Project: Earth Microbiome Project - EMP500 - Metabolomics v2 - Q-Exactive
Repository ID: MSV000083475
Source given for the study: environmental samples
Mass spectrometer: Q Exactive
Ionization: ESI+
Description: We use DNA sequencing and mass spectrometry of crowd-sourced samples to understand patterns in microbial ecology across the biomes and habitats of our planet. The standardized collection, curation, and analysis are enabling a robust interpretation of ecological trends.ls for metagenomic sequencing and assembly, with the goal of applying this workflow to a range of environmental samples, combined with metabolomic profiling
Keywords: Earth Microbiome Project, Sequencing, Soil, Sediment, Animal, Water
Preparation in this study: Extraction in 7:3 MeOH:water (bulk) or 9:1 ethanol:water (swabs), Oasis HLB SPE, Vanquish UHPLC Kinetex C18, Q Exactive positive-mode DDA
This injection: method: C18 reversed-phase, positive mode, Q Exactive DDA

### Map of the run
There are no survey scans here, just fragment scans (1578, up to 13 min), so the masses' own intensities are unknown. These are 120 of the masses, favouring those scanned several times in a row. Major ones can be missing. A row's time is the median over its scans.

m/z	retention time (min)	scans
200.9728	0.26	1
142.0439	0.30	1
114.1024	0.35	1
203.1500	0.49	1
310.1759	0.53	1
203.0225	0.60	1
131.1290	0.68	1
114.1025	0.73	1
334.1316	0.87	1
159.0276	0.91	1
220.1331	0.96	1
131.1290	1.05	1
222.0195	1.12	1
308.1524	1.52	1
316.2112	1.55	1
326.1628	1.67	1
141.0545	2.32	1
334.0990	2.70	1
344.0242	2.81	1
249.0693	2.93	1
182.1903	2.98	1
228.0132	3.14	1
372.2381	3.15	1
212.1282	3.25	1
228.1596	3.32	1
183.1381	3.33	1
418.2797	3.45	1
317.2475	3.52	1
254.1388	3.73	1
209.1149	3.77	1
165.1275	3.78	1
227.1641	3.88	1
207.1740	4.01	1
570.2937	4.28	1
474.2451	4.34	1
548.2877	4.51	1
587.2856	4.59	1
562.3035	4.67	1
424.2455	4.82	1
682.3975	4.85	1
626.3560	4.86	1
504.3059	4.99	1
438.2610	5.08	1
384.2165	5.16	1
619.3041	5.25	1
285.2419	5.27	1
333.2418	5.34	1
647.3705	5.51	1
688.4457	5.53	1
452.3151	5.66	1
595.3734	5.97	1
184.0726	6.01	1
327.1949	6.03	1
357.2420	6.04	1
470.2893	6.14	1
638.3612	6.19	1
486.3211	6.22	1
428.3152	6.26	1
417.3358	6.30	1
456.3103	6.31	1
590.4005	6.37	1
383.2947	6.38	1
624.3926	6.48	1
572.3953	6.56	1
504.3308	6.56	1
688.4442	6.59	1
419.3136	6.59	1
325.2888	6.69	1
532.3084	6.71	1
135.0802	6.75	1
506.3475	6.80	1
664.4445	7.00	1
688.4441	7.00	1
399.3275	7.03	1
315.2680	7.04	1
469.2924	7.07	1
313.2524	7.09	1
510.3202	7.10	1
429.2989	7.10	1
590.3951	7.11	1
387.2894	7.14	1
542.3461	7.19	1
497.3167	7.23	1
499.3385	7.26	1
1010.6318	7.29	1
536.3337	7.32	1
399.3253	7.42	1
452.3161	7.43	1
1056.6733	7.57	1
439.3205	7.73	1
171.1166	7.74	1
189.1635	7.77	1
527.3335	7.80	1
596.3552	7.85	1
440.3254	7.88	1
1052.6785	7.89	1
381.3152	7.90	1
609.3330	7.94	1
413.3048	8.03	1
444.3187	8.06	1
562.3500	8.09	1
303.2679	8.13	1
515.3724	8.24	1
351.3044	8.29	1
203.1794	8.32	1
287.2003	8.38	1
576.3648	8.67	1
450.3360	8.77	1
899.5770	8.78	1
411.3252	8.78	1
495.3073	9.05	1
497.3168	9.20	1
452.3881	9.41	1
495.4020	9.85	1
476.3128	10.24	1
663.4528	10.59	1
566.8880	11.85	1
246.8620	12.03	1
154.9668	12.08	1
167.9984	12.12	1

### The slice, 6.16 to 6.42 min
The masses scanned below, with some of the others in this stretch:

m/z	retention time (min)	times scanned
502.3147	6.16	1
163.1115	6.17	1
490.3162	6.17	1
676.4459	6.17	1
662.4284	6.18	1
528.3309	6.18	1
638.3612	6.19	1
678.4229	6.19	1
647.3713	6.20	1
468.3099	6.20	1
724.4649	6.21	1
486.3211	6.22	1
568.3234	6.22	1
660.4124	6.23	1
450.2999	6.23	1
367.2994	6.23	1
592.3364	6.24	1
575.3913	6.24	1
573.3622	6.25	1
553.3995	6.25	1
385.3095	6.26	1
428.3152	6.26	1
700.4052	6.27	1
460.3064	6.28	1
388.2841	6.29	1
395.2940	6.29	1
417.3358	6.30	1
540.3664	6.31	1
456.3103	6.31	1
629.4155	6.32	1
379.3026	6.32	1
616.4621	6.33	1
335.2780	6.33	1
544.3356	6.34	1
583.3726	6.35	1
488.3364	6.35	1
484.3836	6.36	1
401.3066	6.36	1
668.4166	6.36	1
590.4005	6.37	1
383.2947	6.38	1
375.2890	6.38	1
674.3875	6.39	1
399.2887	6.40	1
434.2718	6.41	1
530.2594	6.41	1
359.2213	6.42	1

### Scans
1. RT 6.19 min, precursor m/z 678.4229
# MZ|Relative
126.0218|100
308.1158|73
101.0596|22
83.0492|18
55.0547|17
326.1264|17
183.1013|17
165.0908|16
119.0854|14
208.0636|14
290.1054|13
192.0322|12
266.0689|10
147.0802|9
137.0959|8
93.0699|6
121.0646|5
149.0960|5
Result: Ion formula probably C34H64NO10S+. Estimated probability 0.65.
Peaks: 55.0547 C4H7+; 83.0492 C5H7O+; 93.0699 C7H9+; 101.0596 C5H9O2+; 119.0854 C9H11+; 121.0646 C8H9O+; 126.0218 C2H8NO3S+; 137.0959 C9H13O+; 147.0802 C10H11O+; 149.0960 C10H13O+; 165.0908 C10H13O2+; 183.1013 C10H15O3+; 192.0322 C6H10NO4S+; 208.0636 C7H14NO4S+; 266.0689 C9H16NO6S+; 290.1054 C12H20NO5S+; 308.1158 C12H22NO6S+; 326.1264 C12H24NO7S+

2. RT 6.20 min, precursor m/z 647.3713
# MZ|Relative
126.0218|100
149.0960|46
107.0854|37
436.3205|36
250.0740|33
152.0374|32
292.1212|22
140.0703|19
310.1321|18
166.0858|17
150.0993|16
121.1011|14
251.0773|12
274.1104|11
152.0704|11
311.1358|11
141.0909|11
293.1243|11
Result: Ranked ion formulas (unconfirmed): C35H55N2O7S+, score 0.12. By mass alone: 152.0704 C8H10NO2+, 149.0960 C10H13O+, 141.0909 C8H13O2+, 140.0703 C7H10NO2+, 107.0854 C8H11+.

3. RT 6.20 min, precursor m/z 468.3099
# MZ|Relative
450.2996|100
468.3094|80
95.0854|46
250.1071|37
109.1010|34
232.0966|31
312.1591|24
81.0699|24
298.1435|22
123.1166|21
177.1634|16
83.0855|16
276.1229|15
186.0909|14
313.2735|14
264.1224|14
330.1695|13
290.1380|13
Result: The ion is C29H42NO4+. Estimated probability 0.99.
Peaks: 81.0699 C6H9+; 83.0855 C6H11+; 95.0854 C7H11+; 109.1010 C8H13+; 177.1634 C13H21+; 186.0909 C12H12NO+; 232.0966 C13H14NO3+; 250.1071 C13H16NO4+; 264.1224 C14H18NO4+; 276.1229 C15H18NO4+; 290.1380 C16H20NO4+; 298.1435 C18H20NO3+; 312.1591 C19H22NO3+; 313.2735 C19H37O3+; 330.1695 C19H24NO4+; 450.2996 C29H40NO3+ (loss of H2O); 468.3094 C29H42NO4+ precursor

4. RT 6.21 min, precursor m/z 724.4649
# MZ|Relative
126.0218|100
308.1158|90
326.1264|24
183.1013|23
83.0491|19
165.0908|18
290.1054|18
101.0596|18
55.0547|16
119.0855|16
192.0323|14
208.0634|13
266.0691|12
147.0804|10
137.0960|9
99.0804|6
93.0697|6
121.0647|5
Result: Ranked ion formulas (unconfirmed): C36H70NO11S+, score 0.50. By mass alone: 137.0960 C9H13O+, 121.0647 C8H9O+, 119.0855 C9H11+, 101.0596 C5H9O2+, 99.0804 C6H11O+, 93.0697 C7H9+, 83.0491 C5H7O+, 55.0547 C4H7+.

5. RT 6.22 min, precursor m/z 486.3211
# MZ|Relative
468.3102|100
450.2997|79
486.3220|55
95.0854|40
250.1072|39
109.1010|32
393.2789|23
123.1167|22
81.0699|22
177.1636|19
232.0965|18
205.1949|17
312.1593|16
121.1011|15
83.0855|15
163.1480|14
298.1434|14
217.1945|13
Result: The ion is C29H44NO5+. Estimated probability 0.99.
Peaks: 81.0699 C6H9+; 83.0855 C6H11+; 95.0854 C7H11+; 109.1010 C8H13+; 163.1480 C12H19+; 177.1636 C13H21+; 205.1949 C15H25+; 217.1945 C16H25+; 232.0965 C13H14NO3+; 250.1072 C13H16NO4+; 298.1434 C18H20NO3+; 312.1593 C19H22NO3+; 393.2789 C27H37O2+ (loss of C2H7NO3); 450.2997 C29H40NO3+ (loss of 2 H2O); 468.3102 C29H42NO4+ (loss of H2O); 486.3220 C29H44NO5+ precursor

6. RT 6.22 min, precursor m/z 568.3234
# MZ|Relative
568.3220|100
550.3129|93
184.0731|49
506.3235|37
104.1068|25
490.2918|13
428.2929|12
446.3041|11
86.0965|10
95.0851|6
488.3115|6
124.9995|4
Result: Ranked ion formulas (unconfirmed): C31H47NNaO7+, score 0.75. If right, neutral C31H47NO7, [M+Na]+. If C31H47NNaO7+: assigned ions: 550.3129 C31H45NNaO6+, 506.3235 C30H45NNaO4+, 490.2918 C29H41NNaO4+, 488.3115 C30H43NNaO3+, 428.2929 C28H39NNaO+, 104.1068 C5H14NO+, 95.0851 C7H11+, 86.0965 C5H12N+. Neutral losses: H2O to 550.3129.

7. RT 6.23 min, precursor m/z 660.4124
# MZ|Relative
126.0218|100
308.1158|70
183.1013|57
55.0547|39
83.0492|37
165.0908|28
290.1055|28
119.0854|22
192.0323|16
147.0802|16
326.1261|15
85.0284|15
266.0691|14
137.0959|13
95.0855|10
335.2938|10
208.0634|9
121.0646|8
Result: By mass alone: 137.0959 C9H13O+, 121.0646 C8H9O+, 119.0854 C9H11+, 95.0855 C7H11+, 85.0284 C4H5O2+, 83.0492 C5H7O+, 55.0547 C4H7+.

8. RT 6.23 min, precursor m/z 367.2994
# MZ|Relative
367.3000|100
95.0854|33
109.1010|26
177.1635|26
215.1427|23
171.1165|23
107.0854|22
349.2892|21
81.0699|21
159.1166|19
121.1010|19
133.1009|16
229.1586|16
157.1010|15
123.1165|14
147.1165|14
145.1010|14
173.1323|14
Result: The ion is C26H39O+. Estimated probability 0.92.
Peaks: 81.0699 C6H9+; 95.0854 C7H11+; 107.0854 C8H11+; 109.1010 C8H13+; 145.1010 C11H13+; 147.1165 C11H15+; 157.1010 C12H13+; 159.1166 C12H15+; 171.1165 C13H15+; 173.1323 C13H17+; 177.1635 C13H21+; 215.1427 C15H19O+; 229.1586 C16H21O+; 349.2892 C26H37+ (loss of H2O); 367.3000 C26H39O+ precursor

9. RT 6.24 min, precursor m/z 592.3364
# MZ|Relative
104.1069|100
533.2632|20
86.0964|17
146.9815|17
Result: Probably LPC 22:5, C30H52NO7P, as [M+Na]+. Estimated probability 0.88.
Peaks: 86.0964 C5H12N+; 104.1069 C5H14NO+; 146.9815 C2H5NaO4P+; 533.2632 C27H43NaO7P+ (loss of C3H9N)

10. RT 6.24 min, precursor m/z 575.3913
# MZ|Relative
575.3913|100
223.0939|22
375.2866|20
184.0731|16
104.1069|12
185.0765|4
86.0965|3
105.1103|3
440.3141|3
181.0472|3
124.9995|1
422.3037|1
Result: By mass alone: 104.1069 C5H14NO+, 86.0965 C5H12N+. Possible markers: 104.1069 (choline).

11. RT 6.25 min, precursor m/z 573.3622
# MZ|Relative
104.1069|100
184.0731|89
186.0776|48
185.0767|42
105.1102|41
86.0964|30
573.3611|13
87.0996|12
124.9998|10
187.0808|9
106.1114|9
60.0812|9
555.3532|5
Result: By mass alone: 104.1069 C5H14NO+, 86.0964 C5H12N+, 60.0812 C3H10N+. Possible markers: 104.1069 (choline).

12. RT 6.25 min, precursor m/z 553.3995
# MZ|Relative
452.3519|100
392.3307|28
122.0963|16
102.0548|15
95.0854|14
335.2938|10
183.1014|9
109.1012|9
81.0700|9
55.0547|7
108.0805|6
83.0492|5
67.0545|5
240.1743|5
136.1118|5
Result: Ion C34H53N2O4+, likely [M+H]+ of C34H52N2O4; structure open. Estimated probability 0.85.
Peaks: 55.0547 C4H7+; 67.0545 C5H7+; 81.0700 C6H9+; 83.0492 C5H7O+; 95.0854 C7H11+; 102.0548 C4H8NO2+; 108.0805 C7H10N+; 109.1012 C8H13+; 122.0963 C8H12N+; 136.1118 C9H14N+; 183.1014 C10H15O3+; 240.1743 C17H22N+; 335.2938 C22H39O2+; 392.3307 C28H42N+; 452.3519 C30H46NO2+

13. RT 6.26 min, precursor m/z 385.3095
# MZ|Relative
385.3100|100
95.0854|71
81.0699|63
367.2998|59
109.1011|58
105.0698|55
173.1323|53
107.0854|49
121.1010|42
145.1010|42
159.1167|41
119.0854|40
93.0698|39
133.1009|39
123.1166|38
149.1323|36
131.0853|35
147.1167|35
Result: The ion is C26H41O2+. Estimated probability 1.00.
Peaks: 81.0699 C6H9+; 93.0698 C7H9+; 95.0854 C7H11+; 105.0698 C8H9+; 107.0854 C8H11+; 109.1011 C8H13+; 119.0854 C9H11+; 131.0853 C10H11+; 145.1010 C11H13+; 147.1167 C11H15+; 149.1323 C11H17+; 159.1167 C12H15+; 173.1323 C13H17+; 367.2998 C26H39O+ (loss of H2O); 385.3100 C26H41O2+ precursor

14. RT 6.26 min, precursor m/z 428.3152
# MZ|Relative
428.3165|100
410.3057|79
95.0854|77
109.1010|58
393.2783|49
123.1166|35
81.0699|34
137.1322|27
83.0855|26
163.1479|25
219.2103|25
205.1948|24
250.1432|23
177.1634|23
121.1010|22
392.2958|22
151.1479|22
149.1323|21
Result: The ion is C27H42NO3+. Estimated probability 0.99.
Peaks: 81.0699 C6H9+; 83.0855 C6H11+; 95.0854 C7H11+; 109.1010 C8H13+; 137.1322 C10H17+; 149.1323 C11H17+; 151.1479 C11H19+; 163.1479 C12H19+; 177.1634 C13H21+; 205.1948 C15H25+; 219.2103 C16H27+; 250.1432 C14H20NO3+; 392.2958 C27H38NO+ (loss of 2 H2O); 393.2783 C27H37O2+ (loss of H2O + NH3); 410.3057 C27H40NO2+ (loss of H2O); 428.3165 C27H42NO3+ precursor

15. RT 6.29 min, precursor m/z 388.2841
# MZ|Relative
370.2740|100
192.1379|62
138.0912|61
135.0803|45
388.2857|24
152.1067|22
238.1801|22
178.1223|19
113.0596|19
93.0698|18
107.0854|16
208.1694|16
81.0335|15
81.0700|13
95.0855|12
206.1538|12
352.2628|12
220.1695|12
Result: The ion is C24H38NO3+. Estimated probability 0.98.
Peaks: 81.0335 C5H5O+; 81.0700 C6H9+; 93.0698 C7H9+; 95.0855 C7H11+; 107.0854 C8H11+; 113.0596 C6H9O2+; 135.0803 C9H11O+; 138.0912 C8H12NO+; 152.1067 C9H14NO+; 178.1223 C11H16NO+; 192.1379 C12H18NO+; 206.1538 C13H20NO+; 208.1694 C13H22NO+; 220.1695 C14H22NO+; 238.1801 C14H24NO2+; 352.2628 C24H34NO+ (loss of 2 H2O); 370.2740 C24H36NO2+ (loss of H2O); 388.2857 C24H38NO3+ precursor

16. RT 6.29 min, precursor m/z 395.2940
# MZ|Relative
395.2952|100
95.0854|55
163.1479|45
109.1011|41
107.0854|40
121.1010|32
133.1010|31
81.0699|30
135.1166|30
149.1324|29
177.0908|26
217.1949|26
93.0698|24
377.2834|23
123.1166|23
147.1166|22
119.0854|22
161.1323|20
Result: The ion is C27H39O2+. Estimated probability 1.00.
Peaks: 81.0699 C6H9+; 93.0698 C7H9+; 95.0854 C7H11+; 107.0854 C8H11+; 109.1011 C8H13+; 119.0854 C9H11+; 147.1166 C11H15+; 149.1324 C11H17+; 161.1323 C12H17+; 163.1479 C12H19+; 177.0908 C11H13O2+; 217.1949 C16H25+; 377.2834 C27H37O+ (loss of H2O); 395.2952 C27H39O2+ precursor

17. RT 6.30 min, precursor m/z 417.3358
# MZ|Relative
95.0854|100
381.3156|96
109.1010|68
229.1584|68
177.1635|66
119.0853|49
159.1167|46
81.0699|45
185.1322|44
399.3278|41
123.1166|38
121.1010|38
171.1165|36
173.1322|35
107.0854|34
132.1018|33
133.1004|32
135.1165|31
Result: Neutral losses: 2 H2O to 381.3156. By mass alone: 173.1322 C13H17+, 171.1165 C13H15+, 159.1167 C12H15+, 132.1018 C6H14NO2+, 119.0853 C9H11+, 109.1010 C8H13+, 107.0854 C8H11+, 95.0854 C7H11+, 81.0699 C6H9+.

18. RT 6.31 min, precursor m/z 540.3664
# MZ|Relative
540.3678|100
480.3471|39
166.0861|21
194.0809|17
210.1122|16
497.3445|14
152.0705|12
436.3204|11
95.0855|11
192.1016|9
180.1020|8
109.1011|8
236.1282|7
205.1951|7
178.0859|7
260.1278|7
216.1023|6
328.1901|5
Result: The ion is C33H50NO5+. Estimated probability 0.94.
Peaks: 95.0855 C7H11+; 109.1011 C8H13+; 152.0705 C8H10NO2+; 166.0861 C9H12NO2+; 178.0859 C10H12NO2+; 180.1020 C10H14NO2+; 192.1016 C11H14NO2+; 194.0809 C10H12NO3+; 205.1951 C15H25+; 210.1122 C11H16NO3+; 216.1023 C13H14NO2+; 236.1282 C13H18NO3+; 260.1278 C15H18NO3+; 328.1901 C20H26NO3+; 436.3204 C29H42NO2+; 480.3471 C31H46NO3+ (loss of C2H4O2); 540.3678 C33H50NO5+ precursor

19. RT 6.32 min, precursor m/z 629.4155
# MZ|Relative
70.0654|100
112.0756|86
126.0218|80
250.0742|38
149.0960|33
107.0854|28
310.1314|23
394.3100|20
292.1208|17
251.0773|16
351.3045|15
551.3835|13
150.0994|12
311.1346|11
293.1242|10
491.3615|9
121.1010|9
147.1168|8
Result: Ion formula probably C36H57N2O7+. Estimated probability 0.63.
Peaks: 70.0654 C4H8N+; 107.0854 C8H11+; 112.0756 C6H10NO+; 147.1168 C11H15+; 149.0960 C10H13O+; 250.0742 C15H10N2O2+•; 292.1208 C18H16N2O2+•; 310.1314 C18H18N2O3+•; 351.3045 C26H39+; 394.3100 C27H40NO+; 491.3615 C32H47N2O2+; 551.3835 C34H51N2O4+ (loss of C2H6O3)

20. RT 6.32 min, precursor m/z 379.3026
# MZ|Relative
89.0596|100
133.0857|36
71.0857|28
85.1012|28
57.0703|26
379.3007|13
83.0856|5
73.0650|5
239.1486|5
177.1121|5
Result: By mass alone: 89.0596 C4H9O2+, 85.1012 C6H13+, 83.0856 C6H11+, 73.0650 C4H9O+, 71.0857 C5H11+, 57.0703 C4H9+. Possible markers: 89.0596 (polyethylene glycol unit).

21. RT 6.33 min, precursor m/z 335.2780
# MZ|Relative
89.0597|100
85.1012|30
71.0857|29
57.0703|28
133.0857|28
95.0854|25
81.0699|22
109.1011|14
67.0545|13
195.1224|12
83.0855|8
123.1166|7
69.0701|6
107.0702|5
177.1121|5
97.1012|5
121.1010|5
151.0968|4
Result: Tentatively 2-[2-[2-(2-decoxyethoxy)ethoxy]ethoxy]ethanol, CCCCCCCCCCOCCOCCOCCOCCO or a related isomer (C18H38O5, [M+H]+). Estimated probability 0.65. Class: Organooxygen compounds.
Peaks: 57.0703 C4H9+; 67.0545 C5H7+; 69.0701 C5H9+; 71.0857 C5H11+; 81.0699 C6H9+; 83.0855 C6H11+; 85.1012 C6H13+; 95.0854 C7H11+; 97.1012 C7H13+; 107.0702 C4H11O3+; 109.1011 C8H13+; 151.0968 C6H15O4+; 195.1224 C8H19O5+

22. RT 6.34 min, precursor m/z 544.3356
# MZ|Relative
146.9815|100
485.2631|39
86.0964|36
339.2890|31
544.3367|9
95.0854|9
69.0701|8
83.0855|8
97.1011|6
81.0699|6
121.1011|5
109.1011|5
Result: [M+Na]+ of LPC 18:1, C26H52NO7P. Estimated probability 0.90.
Peaks: 69.0701 C5H9+; 81.0699 C6H9+; 83.0855 C6H11+; 86.0964 C5H12N+; 95.0854 C7H11+; 97.1011 C7H13+; 109.1011 C8H13+; 146.9815 C2H5NaO4P+; 339.2890 C21H39O3+; 485.2631 C23H43NaO7P+ (loss of C3H9N); 544.3367 C26H52NNaO7P+ precursor

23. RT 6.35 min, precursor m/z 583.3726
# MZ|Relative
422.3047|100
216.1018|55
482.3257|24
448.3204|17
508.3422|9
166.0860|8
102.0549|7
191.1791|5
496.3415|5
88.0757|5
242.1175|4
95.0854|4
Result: Ion formula probably C34H51N2O6+. Another ion of the same compound would help confirm this. Estimated probability 0.65.
Peaks: 88.0757 C4H10NO+; 95.0854 C7H11+; 102.0549 C4H8NO2+; 166.0860 C9H12NO2+; 191.1791 C14H23+; 216.1018 C13H14NO2+; 242.1175 C15H16NO2+; 422.3047 C28H40NO2+; 448.3204 C30H42NO2+; 482.3257 C30H44NO4+; 496.3415 C31H46NO4+ (loss of C3H5NO2); 508.3422 C32H46NO4+ (loss of C2H5NO2)

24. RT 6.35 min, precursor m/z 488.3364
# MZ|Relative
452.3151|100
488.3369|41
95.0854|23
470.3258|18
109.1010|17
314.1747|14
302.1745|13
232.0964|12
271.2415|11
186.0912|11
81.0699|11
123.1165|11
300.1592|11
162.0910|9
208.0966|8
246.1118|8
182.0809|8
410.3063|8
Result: The ion is C29H46NO5+. Estimated probability 1.00.
Peaks: 81.0699 C6H9+; 95.0854 C7H11+; 109.1010 C8H13+; 162.0910 C10H12NO+; 182.0809 C9H12NO3+; 186.0912 C12H12NO+; 208.0966 C11H14NO3+; 232.0964 C13H14NO3+; 246.1118 C14H16NO3+; 271.2415 C20H31+; 300.1592 C18H22NO3+; 302.1745 C18H24NO3+; 314.1747 C19H24NO3+; 410.3063 C27H40NO2+ (loss of C2H6O3); 452.3151 C29H42NO3+ (loss of 2 H2O); 470.3258 C29H44NO4+ (loss of H2O); 488.3369 C29H46NO5+ precursor

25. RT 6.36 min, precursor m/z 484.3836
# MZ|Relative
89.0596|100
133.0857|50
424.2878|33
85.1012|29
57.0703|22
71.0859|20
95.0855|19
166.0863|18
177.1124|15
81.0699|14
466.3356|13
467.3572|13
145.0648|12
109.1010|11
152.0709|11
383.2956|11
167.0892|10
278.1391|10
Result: Ion C24H54NO8+, likely [M+NH4]+ of C24H50O8; structure open. Estimated probability 0.75.
Possible structures for C24H50O8 [M+NH4]+ (probability): CCCCCCCCCCOCCOCCOCCOCCOCCOCCOCCO, p=38%; CCCCCCCCCCC(O)COCCOCCOCCOCCOCCOCCO, p=6%; not listed, p=56%
Peaks: 57.0703 C4H9+; 71.0859 C5H11+; 81.0699 C6H9+; 85.1012 C6H13+; 89.0596 C4H9O2+; 95.0855 C7H11+; 109.1010 C8H13+; 145.0648 C10H9O+; 152.0709 C8H10NO2+; 166.0863 C9H12NO2+; 177.1124 C8H17O4+; 467.3572 C24H51O8+ (loss of NH3)

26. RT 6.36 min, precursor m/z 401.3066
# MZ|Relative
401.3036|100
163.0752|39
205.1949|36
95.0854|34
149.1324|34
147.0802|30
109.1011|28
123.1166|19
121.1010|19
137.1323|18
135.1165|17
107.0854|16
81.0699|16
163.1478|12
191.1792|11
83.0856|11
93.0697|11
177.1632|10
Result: The ion is C26H41O3+. Estimated probability 1.00.
Peaks: 81.0699 C6H9+; 83.0856 C6H11+; 93.0697 C7H9+; 95.0854 C7H11+; 107.0854 C8H11+; 109.1011 C8H13+; 137.1323 C10H17+; 147.0802 C10H11O+; 149.1324 C11H17+; 163.0752 C10H11O2+; 163.1478 C12H19+; 177.1632 C13H21+; 191.1792 C14H23+; 205.1949 C15H25+; 401.3036 C26H41O3+ precursor

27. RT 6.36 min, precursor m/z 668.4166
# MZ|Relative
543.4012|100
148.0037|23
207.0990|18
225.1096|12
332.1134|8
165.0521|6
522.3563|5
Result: Ranked ion formulas (unconfirmed): C34H63NNaO8S+, score 0.09.

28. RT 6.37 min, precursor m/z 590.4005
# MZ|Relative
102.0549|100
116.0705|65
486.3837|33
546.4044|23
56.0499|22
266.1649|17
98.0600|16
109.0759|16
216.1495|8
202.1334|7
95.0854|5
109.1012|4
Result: By mass alone: 116.0705 C5H10NO2+, 109.0759 C6H9N2+, 102.0549 C4H8NO2+, 98.0600 C5H8NO+, 56.0499 C3H6N+.

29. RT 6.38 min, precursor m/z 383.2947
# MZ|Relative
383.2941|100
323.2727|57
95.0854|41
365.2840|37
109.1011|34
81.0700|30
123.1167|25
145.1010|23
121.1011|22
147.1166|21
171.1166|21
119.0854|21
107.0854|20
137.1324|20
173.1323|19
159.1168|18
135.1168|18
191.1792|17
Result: The ion is C26H39O2+. Estimated probability 1.00.
Peaks: 81.0700 C6H9+; 95.0854 C7H11+; 107.0854 C8H11+; 109.1011 C8H13+; 119.0854 C9H11+; 137.1324 C10H17+; 145.1010 C11H13+; 147.1166 C11H15+; 159.1168 C12H15+; 171.1166 C13H15+; 173.1323 C13H17+; 191.1792 C14H23+; 323.2727 C24H35+ (loss of C2H4O2); 365.2840 C26H37O+ (loss of H2O); 383.2941 C26H39O2+ precursor

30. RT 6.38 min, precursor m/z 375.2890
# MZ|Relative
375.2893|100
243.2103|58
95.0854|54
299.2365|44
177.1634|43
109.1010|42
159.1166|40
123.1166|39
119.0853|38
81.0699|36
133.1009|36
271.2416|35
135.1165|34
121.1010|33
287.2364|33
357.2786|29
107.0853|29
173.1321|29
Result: The ion is C24H39O3+. Estimated probability 1.00.
Peaks: 81.0699 C6H9+; 95.0854 C7H11+; 107.0853 C8H11+; 109.1010 C8H13+; 119.0853 C9H11+; 159.1166 C12H15+; 173.1321 C13H17+; 177.1634 C13H21+; 243.2103 C18H27+; 271.2416 C20H31+; 287.2364 C20H31O+ (loss of C4H8O2); 299.2365 C21H31O+ (loss of C3H8O2); 357.2786 C24H37O2+ (loss of H2O); 375.2893 C24H39O3+ precursor

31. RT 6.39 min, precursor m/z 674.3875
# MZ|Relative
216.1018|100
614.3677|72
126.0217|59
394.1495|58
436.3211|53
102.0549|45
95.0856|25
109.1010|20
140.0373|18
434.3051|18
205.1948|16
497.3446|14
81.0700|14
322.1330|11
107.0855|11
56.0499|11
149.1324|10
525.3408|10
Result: Neutral losses: C2H4O2 to 614.3677. By mass alone: 149.1324 C11H17+, 109.1010 C8H13+, 107.0855 C8H11+, 102.0549 C4H8NO2+, 95.0856 C7H11+, 81.0700 C6H9+, 56.0499 C3H6N+.

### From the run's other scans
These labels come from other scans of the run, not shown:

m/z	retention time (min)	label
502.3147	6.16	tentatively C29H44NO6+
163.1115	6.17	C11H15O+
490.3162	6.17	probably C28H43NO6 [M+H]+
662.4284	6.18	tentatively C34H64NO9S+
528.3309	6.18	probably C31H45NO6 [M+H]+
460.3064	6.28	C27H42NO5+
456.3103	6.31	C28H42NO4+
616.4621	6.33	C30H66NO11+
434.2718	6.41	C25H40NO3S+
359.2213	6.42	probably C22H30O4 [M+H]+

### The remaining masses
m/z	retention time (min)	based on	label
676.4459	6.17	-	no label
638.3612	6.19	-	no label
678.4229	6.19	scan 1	tentatively C34H64NO10S+
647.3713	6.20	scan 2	no label
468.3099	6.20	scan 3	C29H42NO4+
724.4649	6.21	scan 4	no label
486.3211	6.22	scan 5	C29H44NO5+
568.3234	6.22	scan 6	no label
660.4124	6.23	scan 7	no label
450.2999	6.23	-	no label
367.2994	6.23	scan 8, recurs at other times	C26H39O+ (perhaps background, or a peak's tail)
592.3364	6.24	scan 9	likely LPC 22:5, C30H52NO7P [M+Na]+
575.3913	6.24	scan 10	no label
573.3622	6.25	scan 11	no label
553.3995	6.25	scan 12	probably C34H52N2O4 [M+H]+
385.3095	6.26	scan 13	C26H41O2+
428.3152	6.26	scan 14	C27H42NO3+
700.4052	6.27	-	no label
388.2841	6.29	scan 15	C24H38NO3+
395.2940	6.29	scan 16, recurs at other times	C27H39O2+ (perhaps background, or a peak's tail)
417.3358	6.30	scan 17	no label
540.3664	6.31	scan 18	C33H50NO5+
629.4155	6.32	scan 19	tentatively C36H57N2O7+
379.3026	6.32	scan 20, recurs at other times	no label (perhaps background, or a peak's tail)
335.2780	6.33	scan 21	tentatively 2-[2-[2-(2-decoxyethoxy)ethoxy]ethoxy]ethanol or an isomer, C18H38O5 [M+H]+, usually a lab contaminant
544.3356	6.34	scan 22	LPC 18:1, C26H52NO7P [M+Na]+
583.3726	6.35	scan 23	tentatively C34H51N2O6+
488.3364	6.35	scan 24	C29H46NO5+
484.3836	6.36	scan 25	probably C24H50O8 [M+NH4]+
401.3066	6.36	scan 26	C26H41O3+
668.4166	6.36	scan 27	no label
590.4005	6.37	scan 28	no label
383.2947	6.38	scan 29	C26H39O2+
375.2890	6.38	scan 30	C24H39O3+
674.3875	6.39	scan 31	no label
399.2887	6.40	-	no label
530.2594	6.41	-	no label